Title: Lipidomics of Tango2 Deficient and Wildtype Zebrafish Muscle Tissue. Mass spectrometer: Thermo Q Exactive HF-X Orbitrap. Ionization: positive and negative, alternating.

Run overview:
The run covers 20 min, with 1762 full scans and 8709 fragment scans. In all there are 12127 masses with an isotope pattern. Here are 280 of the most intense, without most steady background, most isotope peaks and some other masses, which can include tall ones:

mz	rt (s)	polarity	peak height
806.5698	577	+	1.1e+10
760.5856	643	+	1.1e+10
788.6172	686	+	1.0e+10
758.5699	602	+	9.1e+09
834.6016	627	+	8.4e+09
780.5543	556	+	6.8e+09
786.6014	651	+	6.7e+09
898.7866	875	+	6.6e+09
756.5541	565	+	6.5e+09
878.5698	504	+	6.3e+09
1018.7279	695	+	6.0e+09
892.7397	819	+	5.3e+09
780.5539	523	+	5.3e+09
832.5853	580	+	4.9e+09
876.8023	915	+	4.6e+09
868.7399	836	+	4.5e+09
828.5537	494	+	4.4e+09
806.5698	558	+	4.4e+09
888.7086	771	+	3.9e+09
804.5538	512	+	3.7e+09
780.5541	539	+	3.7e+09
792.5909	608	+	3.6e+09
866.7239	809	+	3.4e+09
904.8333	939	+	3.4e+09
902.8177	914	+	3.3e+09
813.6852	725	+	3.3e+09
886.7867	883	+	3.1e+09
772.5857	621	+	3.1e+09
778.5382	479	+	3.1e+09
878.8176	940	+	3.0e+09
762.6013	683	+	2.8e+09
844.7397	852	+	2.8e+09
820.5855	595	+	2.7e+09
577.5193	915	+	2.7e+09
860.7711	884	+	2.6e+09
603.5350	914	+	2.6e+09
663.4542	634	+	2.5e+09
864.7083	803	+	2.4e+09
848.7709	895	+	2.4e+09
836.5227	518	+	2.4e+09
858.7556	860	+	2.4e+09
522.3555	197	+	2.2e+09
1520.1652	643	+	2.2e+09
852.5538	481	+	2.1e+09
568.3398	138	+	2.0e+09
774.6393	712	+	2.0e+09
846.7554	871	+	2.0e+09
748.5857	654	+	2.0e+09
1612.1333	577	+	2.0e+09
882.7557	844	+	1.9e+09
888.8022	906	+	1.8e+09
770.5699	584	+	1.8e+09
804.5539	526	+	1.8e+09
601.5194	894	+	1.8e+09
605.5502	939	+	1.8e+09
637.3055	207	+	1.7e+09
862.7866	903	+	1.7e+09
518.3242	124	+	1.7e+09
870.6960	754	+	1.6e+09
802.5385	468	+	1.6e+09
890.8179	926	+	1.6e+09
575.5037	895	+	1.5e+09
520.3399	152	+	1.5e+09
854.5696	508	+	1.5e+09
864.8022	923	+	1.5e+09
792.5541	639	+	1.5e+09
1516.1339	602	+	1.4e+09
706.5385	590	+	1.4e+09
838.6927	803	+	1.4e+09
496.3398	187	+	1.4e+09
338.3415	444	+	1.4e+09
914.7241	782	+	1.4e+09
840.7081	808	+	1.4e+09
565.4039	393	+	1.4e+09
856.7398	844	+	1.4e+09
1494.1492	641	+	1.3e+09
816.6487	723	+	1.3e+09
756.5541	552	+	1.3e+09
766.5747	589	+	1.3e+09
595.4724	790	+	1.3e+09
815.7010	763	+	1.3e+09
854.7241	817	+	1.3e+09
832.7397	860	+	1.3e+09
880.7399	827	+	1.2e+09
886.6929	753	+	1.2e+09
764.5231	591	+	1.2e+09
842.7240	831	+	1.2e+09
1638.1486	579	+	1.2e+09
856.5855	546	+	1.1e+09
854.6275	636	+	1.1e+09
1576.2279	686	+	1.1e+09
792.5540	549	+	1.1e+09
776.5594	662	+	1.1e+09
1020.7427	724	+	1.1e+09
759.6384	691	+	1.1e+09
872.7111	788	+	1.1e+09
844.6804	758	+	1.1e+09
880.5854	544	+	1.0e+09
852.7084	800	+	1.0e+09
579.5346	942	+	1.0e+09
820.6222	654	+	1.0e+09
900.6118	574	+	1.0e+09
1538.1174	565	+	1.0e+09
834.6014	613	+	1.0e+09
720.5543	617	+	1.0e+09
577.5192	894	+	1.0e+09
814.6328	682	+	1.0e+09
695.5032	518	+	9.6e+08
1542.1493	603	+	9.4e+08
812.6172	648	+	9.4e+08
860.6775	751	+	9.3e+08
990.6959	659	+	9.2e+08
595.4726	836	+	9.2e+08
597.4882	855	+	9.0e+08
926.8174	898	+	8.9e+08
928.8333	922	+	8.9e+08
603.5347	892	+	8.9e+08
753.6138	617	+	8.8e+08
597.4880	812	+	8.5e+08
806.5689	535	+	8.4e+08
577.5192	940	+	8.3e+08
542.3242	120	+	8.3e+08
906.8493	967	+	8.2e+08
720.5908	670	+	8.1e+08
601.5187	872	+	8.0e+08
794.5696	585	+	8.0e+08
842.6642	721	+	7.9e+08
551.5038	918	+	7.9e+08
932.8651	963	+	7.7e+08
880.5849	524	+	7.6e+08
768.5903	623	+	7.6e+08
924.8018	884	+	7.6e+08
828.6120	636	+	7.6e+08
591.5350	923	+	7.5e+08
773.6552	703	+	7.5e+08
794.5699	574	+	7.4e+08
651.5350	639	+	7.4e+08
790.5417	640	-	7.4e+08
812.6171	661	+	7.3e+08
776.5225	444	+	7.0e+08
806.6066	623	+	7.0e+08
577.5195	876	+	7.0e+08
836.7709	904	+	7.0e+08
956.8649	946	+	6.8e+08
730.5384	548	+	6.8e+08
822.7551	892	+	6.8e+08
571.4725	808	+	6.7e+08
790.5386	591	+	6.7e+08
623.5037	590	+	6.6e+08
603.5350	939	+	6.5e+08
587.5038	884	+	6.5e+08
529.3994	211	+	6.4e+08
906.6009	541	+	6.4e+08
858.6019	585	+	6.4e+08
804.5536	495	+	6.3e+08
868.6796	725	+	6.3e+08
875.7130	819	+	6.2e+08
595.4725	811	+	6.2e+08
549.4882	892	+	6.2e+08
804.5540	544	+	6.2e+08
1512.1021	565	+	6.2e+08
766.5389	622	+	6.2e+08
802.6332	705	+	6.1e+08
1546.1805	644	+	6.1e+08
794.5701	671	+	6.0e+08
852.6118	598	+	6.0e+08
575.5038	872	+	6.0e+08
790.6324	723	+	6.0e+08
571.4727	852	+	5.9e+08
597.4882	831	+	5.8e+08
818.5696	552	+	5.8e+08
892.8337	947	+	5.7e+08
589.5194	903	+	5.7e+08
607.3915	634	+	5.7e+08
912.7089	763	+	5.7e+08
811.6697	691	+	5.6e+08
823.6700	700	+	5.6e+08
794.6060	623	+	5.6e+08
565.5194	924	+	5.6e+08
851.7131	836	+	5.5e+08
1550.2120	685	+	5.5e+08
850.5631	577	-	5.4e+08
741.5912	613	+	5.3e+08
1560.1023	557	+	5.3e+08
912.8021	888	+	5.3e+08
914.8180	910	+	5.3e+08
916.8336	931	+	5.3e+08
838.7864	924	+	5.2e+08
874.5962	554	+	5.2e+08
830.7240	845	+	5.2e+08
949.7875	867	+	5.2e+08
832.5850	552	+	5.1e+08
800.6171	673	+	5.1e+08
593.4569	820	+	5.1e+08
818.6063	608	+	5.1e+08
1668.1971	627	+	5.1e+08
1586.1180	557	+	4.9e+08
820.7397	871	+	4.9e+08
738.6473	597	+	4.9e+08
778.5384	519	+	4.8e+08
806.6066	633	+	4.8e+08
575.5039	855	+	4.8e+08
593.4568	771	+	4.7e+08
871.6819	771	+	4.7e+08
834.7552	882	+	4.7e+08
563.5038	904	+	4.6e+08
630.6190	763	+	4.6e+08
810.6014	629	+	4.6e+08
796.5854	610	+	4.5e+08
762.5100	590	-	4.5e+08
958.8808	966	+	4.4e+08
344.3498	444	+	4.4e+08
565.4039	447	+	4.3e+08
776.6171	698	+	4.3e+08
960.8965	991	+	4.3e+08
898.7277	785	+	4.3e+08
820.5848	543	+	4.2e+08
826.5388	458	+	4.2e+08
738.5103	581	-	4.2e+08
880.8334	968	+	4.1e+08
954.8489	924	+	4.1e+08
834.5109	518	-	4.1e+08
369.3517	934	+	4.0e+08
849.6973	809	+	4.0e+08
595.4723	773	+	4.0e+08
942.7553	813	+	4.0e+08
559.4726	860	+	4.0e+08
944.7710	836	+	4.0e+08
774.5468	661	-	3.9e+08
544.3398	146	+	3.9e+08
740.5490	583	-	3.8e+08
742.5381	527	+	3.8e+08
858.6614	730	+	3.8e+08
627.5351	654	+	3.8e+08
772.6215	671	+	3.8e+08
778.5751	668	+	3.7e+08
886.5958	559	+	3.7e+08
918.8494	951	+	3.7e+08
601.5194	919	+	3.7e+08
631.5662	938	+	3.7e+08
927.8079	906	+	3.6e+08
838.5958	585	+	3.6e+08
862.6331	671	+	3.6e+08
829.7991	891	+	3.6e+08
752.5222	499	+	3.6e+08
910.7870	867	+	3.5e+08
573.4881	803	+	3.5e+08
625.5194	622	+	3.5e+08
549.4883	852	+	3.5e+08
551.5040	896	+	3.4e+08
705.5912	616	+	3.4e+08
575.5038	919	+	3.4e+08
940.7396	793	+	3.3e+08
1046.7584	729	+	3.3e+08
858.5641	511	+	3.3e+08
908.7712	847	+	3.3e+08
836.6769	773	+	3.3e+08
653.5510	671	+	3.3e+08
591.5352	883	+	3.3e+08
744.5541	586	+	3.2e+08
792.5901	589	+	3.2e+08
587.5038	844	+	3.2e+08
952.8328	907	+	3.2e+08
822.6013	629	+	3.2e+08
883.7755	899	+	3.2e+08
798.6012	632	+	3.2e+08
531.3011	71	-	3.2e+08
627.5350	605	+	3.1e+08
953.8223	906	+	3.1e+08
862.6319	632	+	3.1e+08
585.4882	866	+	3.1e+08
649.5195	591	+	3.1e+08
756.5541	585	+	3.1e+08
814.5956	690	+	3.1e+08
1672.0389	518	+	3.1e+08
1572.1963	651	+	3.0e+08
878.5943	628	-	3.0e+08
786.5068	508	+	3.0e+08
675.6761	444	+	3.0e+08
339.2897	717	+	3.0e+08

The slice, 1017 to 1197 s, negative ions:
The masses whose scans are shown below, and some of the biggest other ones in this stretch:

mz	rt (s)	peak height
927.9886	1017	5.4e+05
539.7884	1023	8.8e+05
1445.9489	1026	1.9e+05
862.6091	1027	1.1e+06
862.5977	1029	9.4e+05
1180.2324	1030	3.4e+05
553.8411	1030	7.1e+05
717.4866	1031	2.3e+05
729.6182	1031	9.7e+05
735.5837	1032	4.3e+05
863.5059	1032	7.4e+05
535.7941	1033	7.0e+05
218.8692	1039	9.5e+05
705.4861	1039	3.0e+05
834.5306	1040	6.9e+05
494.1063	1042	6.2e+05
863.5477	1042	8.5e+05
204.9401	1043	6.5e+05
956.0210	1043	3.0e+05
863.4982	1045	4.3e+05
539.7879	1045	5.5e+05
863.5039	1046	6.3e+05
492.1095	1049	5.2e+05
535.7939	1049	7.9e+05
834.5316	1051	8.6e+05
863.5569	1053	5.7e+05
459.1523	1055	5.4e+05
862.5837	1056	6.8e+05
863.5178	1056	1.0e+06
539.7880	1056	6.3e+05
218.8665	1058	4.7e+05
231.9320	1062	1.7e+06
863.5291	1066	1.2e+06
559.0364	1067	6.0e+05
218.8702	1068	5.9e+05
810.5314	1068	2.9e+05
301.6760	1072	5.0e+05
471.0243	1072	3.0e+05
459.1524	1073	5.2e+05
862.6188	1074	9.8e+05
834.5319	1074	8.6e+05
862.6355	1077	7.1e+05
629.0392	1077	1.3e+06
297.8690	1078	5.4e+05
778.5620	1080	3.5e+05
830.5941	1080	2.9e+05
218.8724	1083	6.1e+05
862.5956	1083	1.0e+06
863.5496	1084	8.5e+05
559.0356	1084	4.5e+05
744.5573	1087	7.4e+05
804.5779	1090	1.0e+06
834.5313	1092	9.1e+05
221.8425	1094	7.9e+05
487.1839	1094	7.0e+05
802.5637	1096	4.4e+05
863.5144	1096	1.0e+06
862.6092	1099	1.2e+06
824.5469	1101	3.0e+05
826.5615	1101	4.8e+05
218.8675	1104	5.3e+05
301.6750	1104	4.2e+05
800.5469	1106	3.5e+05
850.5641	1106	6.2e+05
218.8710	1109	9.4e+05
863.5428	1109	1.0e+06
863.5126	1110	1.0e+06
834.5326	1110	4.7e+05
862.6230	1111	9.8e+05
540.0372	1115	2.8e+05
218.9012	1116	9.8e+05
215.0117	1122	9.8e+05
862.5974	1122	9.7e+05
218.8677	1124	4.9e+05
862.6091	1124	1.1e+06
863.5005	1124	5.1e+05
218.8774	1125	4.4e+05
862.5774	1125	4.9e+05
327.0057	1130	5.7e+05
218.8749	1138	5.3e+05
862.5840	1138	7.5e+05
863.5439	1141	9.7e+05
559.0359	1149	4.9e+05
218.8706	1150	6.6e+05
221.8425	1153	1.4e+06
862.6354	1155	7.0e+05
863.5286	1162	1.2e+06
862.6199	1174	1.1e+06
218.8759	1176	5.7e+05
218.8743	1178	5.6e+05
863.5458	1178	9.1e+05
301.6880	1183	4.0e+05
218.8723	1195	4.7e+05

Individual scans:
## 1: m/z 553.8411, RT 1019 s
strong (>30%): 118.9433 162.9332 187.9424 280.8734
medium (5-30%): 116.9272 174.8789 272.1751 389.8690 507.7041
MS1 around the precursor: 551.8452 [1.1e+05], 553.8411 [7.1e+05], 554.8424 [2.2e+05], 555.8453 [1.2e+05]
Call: Reads as inorganic or metal-containing ion. (p = 0.65)

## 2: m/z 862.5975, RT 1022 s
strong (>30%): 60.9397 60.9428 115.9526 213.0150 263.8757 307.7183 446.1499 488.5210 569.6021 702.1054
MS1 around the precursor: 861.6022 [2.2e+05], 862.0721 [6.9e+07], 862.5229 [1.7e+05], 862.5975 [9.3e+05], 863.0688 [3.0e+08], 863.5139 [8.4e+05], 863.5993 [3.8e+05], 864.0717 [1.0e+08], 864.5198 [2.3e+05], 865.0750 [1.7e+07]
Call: Ion formula probably C49H85NO9P-. The spectrum may be mixed.

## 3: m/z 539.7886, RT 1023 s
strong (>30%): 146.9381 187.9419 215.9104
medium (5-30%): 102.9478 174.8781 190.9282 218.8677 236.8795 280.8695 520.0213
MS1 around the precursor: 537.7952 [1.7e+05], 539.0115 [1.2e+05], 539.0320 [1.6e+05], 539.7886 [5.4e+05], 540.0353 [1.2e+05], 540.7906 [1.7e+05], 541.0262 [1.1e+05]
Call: Reads as inorganic or metal-containing ion. (p = 0.80)

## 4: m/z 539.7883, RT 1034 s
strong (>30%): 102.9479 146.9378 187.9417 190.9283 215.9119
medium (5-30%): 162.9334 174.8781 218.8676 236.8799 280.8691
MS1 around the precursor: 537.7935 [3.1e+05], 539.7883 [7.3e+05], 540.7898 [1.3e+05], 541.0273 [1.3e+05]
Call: Reads as inorganic or metal-containing ion. (p = 0.80)

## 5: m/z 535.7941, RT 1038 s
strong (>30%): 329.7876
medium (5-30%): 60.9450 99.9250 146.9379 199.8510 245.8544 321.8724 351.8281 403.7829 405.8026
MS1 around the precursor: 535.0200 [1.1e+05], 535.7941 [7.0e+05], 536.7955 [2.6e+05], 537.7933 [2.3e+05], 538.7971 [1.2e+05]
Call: Reads as inorganic or metal-containing ion. (p = 0.80)

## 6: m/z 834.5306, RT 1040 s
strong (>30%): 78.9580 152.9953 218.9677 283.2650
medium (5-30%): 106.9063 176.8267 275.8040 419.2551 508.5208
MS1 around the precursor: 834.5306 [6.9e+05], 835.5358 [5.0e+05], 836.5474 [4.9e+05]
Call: Ion formula C46H77NO10P-; adduct and structure open. A better scan would help confirm this.

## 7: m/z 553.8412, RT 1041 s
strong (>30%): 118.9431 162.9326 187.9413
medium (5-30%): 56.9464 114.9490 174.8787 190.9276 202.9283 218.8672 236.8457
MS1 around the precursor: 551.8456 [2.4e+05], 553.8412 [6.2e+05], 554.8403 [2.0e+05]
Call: Reads as inorganic or metal-containing ion. (p = 0.65)

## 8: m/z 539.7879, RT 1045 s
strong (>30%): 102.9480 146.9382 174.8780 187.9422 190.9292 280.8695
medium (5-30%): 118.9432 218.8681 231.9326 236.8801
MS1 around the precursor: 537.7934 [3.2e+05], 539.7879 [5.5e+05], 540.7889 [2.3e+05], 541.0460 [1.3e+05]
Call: Reads as inorganic or metal-containing ion. (p = 0.80)

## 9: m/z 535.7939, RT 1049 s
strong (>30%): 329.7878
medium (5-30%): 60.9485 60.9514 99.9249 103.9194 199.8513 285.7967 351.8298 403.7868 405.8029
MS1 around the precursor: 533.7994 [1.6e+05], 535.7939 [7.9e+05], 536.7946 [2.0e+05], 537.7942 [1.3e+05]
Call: Reads as inorganic or metal-containing ion. (p = 0.80)

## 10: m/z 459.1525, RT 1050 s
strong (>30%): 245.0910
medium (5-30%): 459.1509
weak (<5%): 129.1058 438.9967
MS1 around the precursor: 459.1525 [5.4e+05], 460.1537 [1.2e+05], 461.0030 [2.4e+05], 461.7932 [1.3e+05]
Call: Candidate ion formulas, none certain: C21H23N4O8-, score 0.31.

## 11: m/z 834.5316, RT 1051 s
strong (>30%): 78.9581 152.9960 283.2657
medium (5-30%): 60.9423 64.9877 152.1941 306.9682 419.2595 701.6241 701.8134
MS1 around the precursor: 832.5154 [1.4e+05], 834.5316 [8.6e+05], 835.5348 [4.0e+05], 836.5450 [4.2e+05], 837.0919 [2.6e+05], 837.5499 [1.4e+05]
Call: Likely formula C46H78NO10P ([M-H]-, ion C46H77NO10P-). (p = 0.94). Class: Glycerophospholipids.
Assigned peaks:
  283.2657 C18H35O2-
  152.9960 C3H6O5P-

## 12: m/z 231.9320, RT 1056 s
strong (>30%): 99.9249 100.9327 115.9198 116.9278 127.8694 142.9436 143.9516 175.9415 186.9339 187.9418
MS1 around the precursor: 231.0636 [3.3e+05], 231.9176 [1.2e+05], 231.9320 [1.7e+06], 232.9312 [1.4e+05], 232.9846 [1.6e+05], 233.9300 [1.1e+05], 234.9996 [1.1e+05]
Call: Reads as inorganic or metal-containing ion. (p = 0.80)

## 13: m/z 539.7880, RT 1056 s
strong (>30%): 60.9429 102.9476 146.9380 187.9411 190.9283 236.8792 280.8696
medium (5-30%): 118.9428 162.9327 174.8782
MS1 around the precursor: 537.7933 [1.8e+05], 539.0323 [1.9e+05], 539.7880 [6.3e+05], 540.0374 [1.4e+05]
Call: Reads as inorganic or metal-containing ion. (p = 0.80)

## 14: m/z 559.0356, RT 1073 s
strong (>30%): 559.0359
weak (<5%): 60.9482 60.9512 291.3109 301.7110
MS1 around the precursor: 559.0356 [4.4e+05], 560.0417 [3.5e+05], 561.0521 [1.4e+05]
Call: Reads as inorganic or metal-containing ion. (p = 0.65)

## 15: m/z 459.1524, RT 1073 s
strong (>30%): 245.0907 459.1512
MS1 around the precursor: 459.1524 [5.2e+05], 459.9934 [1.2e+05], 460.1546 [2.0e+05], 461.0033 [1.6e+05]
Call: Candidate ion formulas, none certain: C21H23N4O8-, score 0.32.

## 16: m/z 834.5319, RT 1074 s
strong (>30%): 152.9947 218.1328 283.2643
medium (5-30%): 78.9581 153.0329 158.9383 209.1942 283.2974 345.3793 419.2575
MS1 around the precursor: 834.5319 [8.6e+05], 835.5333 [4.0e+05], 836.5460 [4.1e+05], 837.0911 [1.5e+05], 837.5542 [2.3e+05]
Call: Likely formula C46H78NO10P ([M-H]-, ion C46H77NO10P-). (p = 0.93). Class: Glycerophospholipids.
Assigned peaks:
  419.2575 C21H40O6P-
  283.2643 C18H35O2-
  153.0329 C4H10O4P-

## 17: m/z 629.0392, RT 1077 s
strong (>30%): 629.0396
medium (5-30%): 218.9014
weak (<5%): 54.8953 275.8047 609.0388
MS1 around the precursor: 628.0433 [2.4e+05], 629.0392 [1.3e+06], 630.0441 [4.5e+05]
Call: Reads as inorganic or metal-containing ion. (p = 0.65)

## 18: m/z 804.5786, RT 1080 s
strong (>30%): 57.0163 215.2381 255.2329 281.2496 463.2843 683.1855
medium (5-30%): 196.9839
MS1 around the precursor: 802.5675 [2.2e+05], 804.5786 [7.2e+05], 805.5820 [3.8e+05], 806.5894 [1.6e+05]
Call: [M+HCOO]- of PC 34:1, C42H82NO8P. (p = 0.92).
Assigned peaks:
  463.2843 C23H44O7P-
  281.2496 C18H33O2-
  215.2381 C14H31O-

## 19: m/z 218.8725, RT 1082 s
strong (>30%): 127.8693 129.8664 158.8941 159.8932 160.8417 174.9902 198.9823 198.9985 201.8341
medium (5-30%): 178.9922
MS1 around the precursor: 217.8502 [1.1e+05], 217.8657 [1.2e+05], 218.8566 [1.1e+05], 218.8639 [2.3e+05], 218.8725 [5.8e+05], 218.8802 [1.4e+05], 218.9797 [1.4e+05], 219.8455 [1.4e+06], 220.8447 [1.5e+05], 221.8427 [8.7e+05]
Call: Reads as inorganic or metal-containing ion. (p = 0.80) The spectrum may be mixed.

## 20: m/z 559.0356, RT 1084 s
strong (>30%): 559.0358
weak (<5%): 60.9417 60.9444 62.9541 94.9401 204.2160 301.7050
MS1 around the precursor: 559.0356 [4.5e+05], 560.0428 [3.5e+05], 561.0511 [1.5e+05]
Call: Reads as inorganic or metal-containing ion. (p = 0.65)

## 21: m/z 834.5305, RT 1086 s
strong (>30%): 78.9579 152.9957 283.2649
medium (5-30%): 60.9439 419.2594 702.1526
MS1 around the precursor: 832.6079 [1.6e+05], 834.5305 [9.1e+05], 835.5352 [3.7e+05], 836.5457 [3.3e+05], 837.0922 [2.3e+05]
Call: Likely formula C46H78NO10P ([M-H]-, ion C46H77NO10P-). (p = 0.95). Class: Glycerophospholipids.
Assigned peaks:
  283.2649 C18H35O2-
  152.9957 C3H6O5P-

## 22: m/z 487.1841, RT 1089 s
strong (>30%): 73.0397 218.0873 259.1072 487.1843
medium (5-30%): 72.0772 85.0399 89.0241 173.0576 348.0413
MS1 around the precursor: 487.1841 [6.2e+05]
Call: Small ions: 173.0576 C6H9N2O4-, 89.0241 C3H5O3-.

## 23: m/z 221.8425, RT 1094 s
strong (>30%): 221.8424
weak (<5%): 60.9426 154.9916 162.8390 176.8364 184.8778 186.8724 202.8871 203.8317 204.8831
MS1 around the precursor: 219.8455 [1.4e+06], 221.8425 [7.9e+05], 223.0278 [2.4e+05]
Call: Reads as inorganic or metal-containing ion. (p = 0.80)

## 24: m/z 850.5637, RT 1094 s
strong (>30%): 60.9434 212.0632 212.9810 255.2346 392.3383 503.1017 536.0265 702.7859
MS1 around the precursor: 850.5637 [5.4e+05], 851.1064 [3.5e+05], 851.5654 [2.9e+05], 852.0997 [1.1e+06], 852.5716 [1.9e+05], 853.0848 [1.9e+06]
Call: A weak lead: PC 38:6, C46H80NO8P, [M+HCOO]-. (p = 0.70).
Assigned peaks:
  392.3383 C21H46NO5-
  255.2346 C16H31O2-
  212.9810 C4H6O8P-

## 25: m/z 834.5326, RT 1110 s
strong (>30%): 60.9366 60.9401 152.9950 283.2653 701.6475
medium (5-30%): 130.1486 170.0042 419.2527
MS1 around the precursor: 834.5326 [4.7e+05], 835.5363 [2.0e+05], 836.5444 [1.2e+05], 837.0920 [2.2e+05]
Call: Ion formula C46H77NO10P-; adduct and structure open. A better scan would help confirm this.

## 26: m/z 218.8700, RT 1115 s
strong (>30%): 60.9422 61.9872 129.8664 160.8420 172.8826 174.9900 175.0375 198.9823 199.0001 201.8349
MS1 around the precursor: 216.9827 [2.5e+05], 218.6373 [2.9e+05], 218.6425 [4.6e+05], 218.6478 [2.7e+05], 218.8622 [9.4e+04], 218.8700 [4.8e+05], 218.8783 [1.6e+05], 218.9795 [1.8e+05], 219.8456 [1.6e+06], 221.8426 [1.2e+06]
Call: Reads as inorganic or metal-containing ion. (p = 0.80) The spectrum may be mixed.

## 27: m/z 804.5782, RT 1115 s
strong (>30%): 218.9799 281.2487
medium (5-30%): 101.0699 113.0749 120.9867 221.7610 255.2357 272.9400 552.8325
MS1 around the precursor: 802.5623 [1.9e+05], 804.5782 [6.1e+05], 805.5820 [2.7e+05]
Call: Ion formula C43H83NO10P-; adduct and structure open.

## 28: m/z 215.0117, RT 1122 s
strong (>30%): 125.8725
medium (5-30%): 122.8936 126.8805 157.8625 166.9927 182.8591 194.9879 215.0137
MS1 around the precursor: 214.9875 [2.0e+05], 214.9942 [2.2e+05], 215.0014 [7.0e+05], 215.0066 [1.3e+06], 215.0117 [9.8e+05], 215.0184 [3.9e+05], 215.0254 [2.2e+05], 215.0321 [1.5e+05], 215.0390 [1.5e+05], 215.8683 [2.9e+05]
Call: Reads as inorganic or metal-containing ion. (p = 0.80) The spectrum may be mixed.

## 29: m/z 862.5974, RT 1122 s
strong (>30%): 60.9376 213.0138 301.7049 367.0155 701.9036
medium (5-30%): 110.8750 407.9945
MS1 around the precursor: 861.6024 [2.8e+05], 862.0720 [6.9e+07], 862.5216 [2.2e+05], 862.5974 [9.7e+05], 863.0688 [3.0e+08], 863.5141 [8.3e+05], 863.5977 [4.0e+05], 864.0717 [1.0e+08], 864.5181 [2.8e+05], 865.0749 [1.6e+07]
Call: Ion formula probably C49H85NO9P-. The spectrum may be mixed.

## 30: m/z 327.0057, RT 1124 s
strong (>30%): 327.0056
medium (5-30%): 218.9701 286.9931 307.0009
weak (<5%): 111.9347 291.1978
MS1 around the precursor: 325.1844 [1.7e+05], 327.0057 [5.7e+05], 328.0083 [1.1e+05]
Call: Ion formula probably C13H6F3N2O3S-. (p = 0.53).
Candidates for C13H7F3N2O3S [M-H]-, with the chance of each:
  35% Oc1ccc(-c2onc(C(F)(F)F)c2-c2cscn2)c(O)c1
  65% none of these
Assigned peaks:
  327.0056 C13H6F3N2O3S- (precursor)
  307.0009 C13H5F2N2O3S- (loss of HF)

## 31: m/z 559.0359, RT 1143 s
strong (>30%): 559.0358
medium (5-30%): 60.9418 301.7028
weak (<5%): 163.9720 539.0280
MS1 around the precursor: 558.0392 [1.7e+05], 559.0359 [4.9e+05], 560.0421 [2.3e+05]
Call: Reads as inorganic or metal-containing ion. (p = 0.80)

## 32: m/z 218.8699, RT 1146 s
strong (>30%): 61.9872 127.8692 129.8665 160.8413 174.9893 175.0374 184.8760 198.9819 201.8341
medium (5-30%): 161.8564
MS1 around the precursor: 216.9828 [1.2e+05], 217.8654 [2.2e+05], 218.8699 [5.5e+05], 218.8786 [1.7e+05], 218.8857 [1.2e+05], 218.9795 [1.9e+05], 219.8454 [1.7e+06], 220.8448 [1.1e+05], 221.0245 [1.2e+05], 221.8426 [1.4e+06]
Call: Reads as inorganic or metal-containing ion. (p = 0.80)

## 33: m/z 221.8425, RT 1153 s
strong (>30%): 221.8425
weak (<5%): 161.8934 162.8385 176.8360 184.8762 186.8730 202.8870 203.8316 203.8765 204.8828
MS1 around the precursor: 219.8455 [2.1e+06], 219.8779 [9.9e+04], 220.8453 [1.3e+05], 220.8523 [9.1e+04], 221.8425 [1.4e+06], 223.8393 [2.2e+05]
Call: Reads as inorganic or metal-containing ion. (p = 0.80)

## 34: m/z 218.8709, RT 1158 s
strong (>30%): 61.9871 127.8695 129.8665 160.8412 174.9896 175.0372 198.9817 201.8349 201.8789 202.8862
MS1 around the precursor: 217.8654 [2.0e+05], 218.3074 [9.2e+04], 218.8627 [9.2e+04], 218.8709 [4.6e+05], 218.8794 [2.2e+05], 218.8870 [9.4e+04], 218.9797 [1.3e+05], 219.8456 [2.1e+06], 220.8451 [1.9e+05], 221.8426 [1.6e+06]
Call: Reads as inorganic or metal-containing ion. (p = 0.80) The spectrum may be mixed.

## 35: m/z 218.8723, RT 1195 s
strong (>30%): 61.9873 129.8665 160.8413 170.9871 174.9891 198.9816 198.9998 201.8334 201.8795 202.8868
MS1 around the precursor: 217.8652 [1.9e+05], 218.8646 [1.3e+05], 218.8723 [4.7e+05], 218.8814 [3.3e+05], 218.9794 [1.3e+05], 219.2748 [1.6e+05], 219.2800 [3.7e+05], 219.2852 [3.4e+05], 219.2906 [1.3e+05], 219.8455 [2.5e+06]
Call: Reads as inorganic or metal-containing ion. (p = 0.80) The spectrum may be mixed.

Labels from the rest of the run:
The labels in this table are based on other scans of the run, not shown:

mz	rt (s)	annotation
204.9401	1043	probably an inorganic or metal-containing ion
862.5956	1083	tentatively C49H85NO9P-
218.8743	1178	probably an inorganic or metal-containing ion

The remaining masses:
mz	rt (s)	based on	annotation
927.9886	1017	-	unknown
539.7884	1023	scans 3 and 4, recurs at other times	probably an inorganic or metal-containing ion (perhaps background, or a peak's tail)
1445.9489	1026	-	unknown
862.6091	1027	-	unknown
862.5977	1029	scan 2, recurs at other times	tentatively C49H85NO9P- (the spectrum may be mixed) (perhaps background, or a peak's tail)
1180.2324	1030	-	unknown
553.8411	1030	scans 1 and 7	probably an inorganic or metal-containing ion
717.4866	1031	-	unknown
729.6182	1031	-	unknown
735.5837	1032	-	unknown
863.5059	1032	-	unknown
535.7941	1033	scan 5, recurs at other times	probably an inorganic or metal-containing ion (perhaps background, or a peak's tail)
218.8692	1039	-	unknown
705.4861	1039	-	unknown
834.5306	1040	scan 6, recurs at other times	probably C46H77NO10P- (perhaps background, or a peak's tail)
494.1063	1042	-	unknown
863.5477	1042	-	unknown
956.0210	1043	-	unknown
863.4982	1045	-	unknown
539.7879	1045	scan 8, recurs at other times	probably an inorganic or metal-containing ion (perhaps background, or a peak's tail)
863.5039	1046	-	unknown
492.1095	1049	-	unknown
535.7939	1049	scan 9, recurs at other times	probably an inorganic or metal-containing ion (perhaps background, or a peak's tail)
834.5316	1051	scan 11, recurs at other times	probably C46H78NO10P [M-H]- (perhaps background, or a peak's tail)
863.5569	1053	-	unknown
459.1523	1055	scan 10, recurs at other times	unknown (perhaps background, or a peak's tail)
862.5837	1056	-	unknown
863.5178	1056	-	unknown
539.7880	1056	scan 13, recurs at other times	probably an inorganic or metal-containing ion (perhaps background, or a peak's tail)
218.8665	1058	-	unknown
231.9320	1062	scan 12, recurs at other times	probably an inorganic or metal-containing ion (perhaps background, or a peak's tail)
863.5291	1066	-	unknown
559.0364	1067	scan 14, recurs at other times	probably an inorganic or metal-containing ion (perhaps background, or a peak's tail)
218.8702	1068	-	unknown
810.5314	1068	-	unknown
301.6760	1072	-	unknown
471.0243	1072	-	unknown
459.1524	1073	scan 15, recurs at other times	unknown (perhaps background, or a peak's tail)
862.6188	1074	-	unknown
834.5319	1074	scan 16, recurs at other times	probably C46H78NO10P [M-H]- (perhaps background, or a peak's tail)
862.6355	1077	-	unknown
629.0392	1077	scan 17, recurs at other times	probably an inorganic or metal-containing ion (perhaps background, or a peak's tail)
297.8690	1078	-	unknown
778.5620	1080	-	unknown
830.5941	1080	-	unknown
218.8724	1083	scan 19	probably an inorganic or metal-containing ion
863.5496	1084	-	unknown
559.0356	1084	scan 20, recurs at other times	probably an inorganic or metal-containing ion (perhaps background, or a peak's tail)
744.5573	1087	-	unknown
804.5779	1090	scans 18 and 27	PC 34:1, C42H82NO8P [M+HCOO]-
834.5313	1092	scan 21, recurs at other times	probably C46H78NO10P [M-H]- (perhaps background, or a peak's tail)
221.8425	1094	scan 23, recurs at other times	probably an inorganic or metal-containing ion (perhaps background, or a peak's tail)
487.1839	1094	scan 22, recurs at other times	unknown (perhaps background, or a peak's tail)
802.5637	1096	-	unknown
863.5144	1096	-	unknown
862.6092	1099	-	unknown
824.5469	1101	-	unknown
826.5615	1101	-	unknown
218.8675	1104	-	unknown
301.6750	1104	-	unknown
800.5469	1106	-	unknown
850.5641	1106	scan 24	tentatively PC 38:6, C46H80NO8P [M+HCOO]-
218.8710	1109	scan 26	probably an inorganic or metal-containing ion
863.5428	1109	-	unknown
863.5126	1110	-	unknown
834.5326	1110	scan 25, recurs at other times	probably C46H77NO10P- (perhaps background, or a peak's tail)
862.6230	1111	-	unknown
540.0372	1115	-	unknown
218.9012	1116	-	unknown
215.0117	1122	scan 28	probably an inorganic or metal-containing ion
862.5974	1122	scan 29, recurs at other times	tentatively C49H85NO9P- (the spectrum may be mixed) (perhaps background, or a peak's tail)
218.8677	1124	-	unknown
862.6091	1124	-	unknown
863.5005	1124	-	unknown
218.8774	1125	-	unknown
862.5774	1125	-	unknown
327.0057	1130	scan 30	tentatively C13H6F3N2O3S-
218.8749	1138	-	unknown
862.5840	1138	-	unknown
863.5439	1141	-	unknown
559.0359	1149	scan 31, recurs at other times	probably an inorganic or metal-containing ion (perhaps background, or a peak's tail)
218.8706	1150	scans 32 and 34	probably an inorganic or metal-containing ion
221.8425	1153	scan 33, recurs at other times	probably an inorganic or metal-containing ion (perhaps background, or a peak's tail)
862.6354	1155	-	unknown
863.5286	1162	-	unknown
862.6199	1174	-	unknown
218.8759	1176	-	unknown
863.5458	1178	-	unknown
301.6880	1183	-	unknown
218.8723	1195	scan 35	probably an inorganic or metal-containing ion